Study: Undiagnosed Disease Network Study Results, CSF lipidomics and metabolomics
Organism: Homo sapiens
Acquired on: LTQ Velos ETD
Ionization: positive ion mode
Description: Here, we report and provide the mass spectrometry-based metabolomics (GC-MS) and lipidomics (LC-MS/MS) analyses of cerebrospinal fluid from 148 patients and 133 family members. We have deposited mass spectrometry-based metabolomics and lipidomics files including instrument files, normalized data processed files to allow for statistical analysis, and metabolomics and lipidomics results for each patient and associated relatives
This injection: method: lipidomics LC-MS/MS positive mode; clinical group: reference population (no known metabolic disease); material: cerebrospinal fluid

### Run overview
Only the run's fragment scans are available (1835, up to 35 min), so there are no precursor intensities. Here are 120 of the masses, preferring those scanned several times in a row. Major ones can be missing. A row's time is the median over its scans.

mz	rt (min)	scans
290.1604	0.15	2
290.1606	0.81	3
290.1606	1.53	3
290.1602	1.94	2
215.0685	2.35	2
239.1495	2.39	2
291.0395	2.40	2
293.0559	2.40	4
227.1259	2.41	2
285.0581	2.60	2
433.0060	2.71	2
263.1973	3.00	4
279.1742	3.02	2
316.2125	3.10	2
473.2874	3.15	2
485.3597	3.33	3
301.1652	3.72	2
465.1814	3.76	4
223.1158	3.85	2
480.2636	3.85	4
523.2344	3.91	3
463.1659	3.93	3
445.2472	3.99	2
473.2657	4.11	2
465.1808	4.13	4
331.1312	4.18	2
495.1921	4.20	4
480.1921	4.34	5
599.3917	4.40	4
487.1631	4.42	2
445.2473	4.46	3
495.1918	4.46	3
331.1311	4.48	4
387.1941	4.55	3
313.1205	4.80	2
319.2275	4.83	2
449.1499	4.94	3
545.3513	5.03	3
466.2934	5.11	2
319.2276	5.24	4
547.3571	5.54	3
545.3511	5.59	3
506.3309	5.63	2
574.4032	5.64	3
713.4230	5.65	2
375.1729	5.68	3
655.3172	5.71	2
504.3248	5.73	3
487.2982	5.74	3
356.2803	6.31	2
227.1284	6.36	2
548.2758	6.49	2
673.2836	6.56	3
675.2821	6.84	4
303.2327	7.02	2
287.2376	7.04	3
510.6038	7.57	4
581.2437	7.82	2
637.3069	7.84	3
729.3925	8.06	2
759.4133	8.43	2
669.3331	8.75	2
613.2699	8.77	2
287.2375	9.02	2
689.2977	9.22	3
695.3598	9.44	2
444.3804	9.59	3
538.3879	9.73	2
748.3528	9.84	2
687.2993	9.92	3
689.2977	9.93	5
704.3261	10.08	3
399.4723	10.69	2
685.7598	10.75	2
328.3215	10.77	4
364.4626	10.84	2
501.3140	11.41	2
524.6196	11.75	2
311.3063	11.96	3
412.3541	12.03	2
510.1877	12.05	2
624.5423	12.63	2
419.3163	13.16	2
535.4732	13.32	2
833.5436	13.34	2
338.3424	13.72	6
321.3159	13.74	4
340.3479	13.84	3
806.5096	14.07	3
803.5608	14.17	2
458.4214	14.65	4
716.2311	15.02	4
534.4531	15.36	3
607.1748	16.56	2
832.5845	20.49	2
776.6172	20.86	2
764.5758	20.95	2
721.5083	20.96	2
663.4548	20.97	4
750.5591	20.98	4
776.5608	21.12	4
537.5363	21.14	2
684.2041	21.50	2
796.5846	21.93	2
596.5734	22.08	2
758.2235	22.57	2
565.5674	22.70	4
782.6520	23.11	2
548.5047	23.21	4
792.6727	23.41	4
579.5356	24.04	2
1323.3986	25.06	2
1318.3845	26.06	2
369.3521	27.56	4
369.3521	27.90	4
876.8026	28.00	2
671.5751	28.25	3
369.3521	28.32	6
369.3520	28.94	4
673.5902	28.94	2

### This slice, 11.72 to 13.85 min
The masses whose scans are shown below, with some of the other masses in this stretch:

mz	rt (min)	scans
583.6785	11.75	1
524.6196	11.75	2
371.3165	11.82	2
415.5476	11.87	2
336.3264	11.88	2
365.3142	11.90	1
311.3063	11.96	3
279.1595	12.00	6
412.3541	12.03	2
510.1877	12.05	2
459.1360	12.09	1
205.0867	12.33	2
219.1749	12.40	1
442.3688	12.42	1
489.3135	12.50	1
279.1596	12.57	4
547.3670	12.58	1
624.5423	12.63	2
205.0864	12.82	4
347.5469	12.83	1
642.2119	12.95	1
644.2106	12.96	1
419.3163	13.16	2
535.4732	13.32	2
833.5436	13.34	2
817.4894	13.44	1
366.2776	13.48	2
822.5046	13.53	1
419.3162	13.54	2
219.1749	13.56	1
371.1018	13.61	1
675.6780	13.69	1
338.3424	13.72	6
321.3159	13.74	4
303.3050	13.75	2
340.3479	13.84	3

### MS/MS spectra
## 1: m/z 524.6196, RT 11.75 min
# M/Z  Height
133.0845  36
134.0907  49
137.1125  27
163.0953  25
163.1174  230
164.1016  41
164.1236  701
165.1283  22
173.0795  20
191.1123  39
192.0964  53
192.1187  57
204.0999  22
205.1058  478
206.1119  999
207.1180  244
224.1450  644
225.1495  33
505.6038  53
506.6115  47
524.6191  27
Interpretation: Reads as inorganic or metal-containing ion. A better scan would help confirm this. Estimated probability 0.76.

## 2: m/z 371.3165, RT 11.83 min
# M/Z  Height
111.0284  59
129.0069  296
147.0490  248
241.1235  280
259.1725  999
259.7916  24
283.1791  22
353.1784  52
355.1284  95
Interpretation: Ion formula C22H43O4+; adduct and structure open. A better scan would help confirm this. Some main peaks are unassigned, so the spectrum may be mixed.

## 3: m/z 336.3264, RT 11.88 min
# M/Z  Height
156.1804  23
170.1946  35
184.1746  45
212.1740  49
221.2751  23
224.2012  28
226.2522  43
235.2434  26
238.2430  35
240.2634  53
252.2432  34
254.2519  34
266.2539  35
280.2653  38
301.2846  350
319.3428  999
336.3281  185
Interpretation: Ion formula C22H42NO+; adduct and structure open. A better scan would help confirm this. Some main peaks are unassigned, so the spectrum may be mixed.

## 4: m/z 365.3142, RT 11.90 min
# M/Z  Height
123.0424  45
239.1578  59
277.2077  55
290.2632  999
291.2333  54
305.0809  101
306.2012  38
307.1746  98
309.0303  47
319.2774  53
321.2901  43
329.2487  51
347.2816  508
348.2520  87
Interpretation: Formula candidates: C22H41N2O2+, score 0.27.

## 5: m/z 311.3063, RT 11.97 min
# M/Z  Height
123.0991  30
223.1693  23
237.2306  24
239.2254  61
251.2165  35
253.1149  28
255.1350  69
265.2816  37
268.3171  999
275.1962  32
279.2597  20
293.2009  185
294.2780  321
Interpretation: Ion formula C19H39N2O+; adduct and structure open. A better scan would help confirm this. Some main peaks are unassigned, so the spectrum may be mixed.

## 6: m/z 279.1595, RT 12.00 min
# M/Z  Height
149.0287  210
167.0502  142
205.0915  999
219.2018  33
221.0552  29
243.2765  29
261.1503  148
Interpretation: Tentative composition C16H23O4+. A better scan would help confirm this. Some main peaks are unassigned, so the spectrum may be mixed.

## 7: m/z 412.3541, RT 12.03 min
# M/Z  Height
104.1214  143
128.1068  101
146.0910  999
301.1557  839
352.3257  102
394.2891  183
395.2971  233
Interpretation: Ion formula C23H46N3O3+; adduct and structure open. A better scan would help confirm this.

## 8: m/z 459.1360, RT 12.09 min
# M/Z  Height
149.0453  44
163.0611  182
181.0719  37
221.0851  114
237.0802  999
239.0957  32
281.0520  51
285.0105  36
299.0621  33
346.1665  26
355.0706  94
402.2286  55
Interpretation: Formula candidates: C17H23N4O11+, score 0.13.

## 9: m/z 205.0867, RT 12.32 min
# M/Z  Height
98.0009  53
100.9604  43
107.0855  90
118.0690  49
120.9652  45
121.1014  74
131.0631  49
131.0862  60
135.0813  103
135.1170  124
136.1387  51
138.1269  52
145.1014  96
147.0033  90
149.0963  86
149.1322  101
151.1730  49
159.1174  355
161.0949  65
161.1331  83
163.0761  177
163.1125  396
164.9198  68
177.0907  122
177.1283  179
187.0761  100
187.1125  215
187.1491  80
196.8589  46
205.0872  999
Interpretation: Tentative composition C12H13O3+. A better scan would help confirm this.

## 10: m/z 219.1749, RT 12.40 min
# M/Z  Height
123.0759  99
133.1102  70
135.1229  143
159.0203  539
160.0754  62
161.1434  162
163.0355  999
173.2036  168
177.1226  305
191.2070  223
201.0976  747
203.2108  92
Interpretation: Ion formula C15H23O+; adduct and structure open. A better scan would help confirm this.

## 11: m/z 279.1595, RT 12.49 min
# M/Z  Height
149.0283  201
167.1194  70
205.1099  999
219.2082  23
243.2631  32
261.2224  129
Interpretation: Ion formula C16H23O4+; adduct and structure open. A better scan would help confirm this. Some main peaks are unassigned, so the spectrum may be mixed.

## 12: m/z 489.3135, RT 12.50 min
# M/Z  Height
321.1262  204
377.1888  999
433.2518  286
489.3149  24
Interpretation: C29H46O4P+; most likely C29H45O4P as [M+H]+. No structure assigned. Estimated probability 0.92.
Possible structures for C29H45O4P [M+H]+ (probability):
  bis(2,4-ditert-butylphenyl) methyl phosphate, COP(=O)(Oc1ccc(C(C)(C)C)cc1C(C)(C)C)Oc1ccc(C(C)(C)C)cc1C(C)(C)C: 0.37
  not listed: 0.63
Peaks:
  489.3149 precursor
  433.2518 C25H38O4P+
  377.1888 C21H30O4P+
  321.1262 C17H22O4P+

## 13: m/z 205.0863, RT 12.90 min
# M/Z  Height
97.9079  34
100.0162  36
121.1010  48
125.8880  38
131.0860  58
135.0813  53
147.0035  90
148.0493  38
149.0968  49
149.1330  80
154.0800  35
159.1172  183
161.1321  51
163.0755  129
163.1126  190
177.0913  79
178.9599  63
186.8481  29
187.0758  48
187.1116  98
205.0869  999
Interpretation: Tentative composition C12H13O3+. A better scan would help confirm this.

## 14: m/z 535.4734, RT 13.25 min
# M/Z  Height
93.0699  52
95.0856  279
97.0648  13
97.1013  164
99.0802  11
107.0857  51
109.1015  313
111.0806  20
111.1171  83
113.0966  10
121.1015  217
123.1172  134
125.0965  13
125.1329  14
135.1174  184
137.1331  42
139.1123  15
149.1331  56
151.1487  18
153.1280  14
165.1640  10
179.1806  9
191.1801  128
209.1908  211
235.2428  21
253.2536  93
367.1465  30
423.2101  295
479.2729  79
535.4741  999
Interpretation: Tentative composition C34H63O4+.
Peaks:
  535.4741 precursor
  253.2536 C17H33O+
  235.2428 C17H31+
  209.1908 C14H25O+
  191.1801 C14H23+
  153.1280 C10H17O+
  151.1487 C11H19+
  149.1331 C11H17+
  139.1123 C9H15O+
  137.1331 C10H17+
  135.1174 C10H15+
  125.1329 C9H17+
  125.0965 C8H13O+
  123.1172 C9H15+
  121.1015 C9H13+
  111.1171 C8H15+
  111.0806 C7H11O+
  109.1015 C8H13+
  107.0857 C8H11+
  97.1013 C7H13+
  97.0648 C6H9O+
  95.0856 C7H11+
  93.0699 C7H9+

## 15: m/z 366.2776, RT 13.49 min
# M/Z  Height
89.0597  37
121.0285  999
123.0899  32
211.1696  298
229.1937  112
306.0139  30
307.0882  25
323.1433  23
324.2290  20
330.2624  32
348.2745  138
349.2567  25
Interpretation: Formula candidates: C18H41NO4P+, score 0.14.

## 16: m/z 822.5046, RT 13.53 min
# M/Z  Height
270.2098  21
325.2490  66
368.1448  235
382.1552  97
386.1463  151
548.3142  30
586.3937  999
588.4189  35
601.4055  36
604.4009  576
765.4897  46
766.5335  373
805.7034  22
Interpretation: C48H69N3NaO7+; most likely C48H69N3O7 as [M+Na]+. No structure assigned. A better scan would help confirm this. Estimated probability 0.82.
Possible structures for C48H69N3O7 [M+Na]+ (probability):
  CC(C)(C)c1cc(Cn2c(=O)n(Cc3cc(C(C)(C)C)c(O)c(C(C)(C)C)c3)c(=O)n(Cc3cc(C(C)(C)C)c(O)c(C(C)(C)CO)c3)c2=O)cc(C(C)(C)C)c1O (in silico): 0.05
  CC(C)(C)c1cc(Cn2c(=O)n(Cc3cc(C(C)(C)C)c(O)c(C(C)(C)C)c3)c(=O)n(C(O)c3cc(C(C)(C)C)c(O)c(C(C)(C)C)c3)c2=O)cc(C(C)(C)C)c1O (in silico): 0.03
  CC(C)(C)c1cc(Cn2c(=O)n(Cc3cc(C(C)(C)C)c(O)c(C(C)(C)C)c3)c(=O)n(Cc3cc(C(C)(C)C)c(O)c(C(C)(C)C)c3O)c2=O)cc(C(C)(C)C)c1O (in silico): 0.03
  not listed: 0.89
Peaks:
  386.1463 C21H21N3NaO3+

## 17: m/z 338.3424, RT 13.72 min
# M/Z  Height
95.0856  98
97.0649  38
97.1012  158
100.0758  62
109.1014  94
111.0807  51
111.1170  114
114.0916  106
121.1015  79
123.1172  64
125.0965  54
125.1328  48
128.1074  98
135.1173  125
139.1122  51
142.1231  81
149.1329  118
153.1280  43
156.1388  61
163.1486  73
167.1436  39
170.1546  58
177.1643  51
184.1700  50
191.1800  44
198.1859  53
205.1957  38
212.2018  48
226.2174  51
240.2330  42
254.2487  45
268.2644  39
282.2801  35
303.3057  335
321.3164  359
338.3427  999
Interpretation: [M+H]+ of FA 22:1 amide, C22H43NO; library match, given at the level the spectrum supports.
Peaks:
  338.3427 precursor
  321.3164 C22H41O+
  303.3057 C22H39+
  282.2801 C18H36NO+
  268.2644 C17H34NO+
  254.2487 C16H32NO+
  240.2330 C15H30NO+
  226.2174 C14H28NO+
  212.2018 C13H26NO+
  198.1859 C12H24NO+
  184.1700 C11H22NO+
  177.1643 C13H21+
  170.1546 C10H20NO+
  167.1436 C11H19O+
  163.1486 C12H19+
  156.1388 C9H18NO+
  153.1280 C10H17O+
  149.1329 C11H17+
  142.1231 C8H16NO+
  139.1122 C9H15O+
  135.1173 C10H15+
  128.1074 C7H14NO+
  125.1328 C9H17+
  123.1172 C9H15+
  121.1015 C9H13+
  114.0916 C6H12NO+
  111.1170 C8H15+
  109.1014 C8H13+
  97.1012 C7H13+

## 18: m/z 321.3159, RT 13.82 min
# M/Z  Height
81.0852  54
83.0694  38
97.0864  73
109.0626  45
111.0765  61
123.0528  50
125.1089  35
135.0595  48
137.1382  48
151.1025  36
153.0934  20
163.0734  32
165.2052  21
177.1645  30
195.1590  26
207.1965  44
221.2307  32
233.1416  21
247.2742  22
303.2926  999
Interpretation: Appears at about the same time as scan 17, and together they fit one molecule, C22H43NO, as [M+H]+ there and [M+H-NH3]+ here. That would make the ion C22H41O+.

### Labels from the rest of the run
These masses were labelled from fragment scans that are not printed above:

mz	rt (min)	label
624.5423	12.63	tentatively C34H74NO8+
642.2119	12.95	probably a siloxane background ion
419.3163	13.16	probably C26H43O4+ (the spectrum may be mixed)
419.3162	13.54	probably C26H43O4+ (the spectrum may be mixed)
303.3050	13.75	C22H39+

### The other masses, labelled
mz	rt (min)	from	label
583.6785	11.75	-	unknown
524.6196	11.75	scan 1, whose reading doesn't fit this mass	unknown
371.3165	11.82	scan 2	probably C22H43O4+ (the spectrum may be mixed)
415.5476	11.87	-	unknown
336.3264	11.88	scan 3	probably C22H42NO+ (the spectrum may be mixed)
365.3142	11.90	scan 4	unknown
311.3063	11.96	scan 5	probably C19H39N2O+ (the spectrum may be mixed)
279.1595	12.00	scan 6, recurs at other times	tentatively C16H23O4+ (the spectrum may be mixed) (perhaps background, or a peak's tail)
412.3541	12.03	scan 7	probably C23H46N3O3+
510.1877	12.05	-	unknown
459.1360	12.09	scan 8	unknown
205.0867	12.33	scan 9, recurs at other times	tentatively C12H13O3+ (perhaps background, or a peak's tail)
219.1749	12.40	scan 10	probably C15H23O+
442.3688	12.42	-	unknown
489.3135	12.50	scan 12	probably C29H45O4P [M+H]+
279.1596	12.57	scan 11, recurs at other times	probably C16H23O4+ (the spectrum may be mixed) (perhaps background, or a peak's tail)
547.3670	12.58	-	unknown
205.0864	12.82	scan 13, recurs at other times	tentatively C12H13O3+ (perhaps background, or a peak's tail)
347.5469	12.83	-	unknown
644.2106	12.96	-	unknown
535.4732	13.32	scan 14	tentatively C34H63O4+
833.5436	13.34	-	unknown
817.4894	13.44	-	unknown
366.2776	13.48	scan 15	unknown
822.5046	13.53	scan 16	probably C48H69N3O7 [M+Na]+
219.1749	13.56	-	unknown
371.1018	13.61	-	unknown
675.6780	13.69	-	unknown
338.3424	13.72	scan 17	putatively FA 22:1 amide, C22H43NO [M+H]+, usually a lab contaminant
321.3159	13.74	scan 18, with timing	probably [M+H-NH3]+ of the molecule that gives 338.3424 (putatively FA 22:1 amide), usually a lab contaminant
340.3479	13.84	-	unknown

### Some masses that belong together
- At 13.72 min, 2 masses probably come from one molecule, putatively FA 22:1 amide (C22H43NO), usually a lab contaminant: 338.3424 [M+H]+ and 321.3159 [M+H-NH3]+.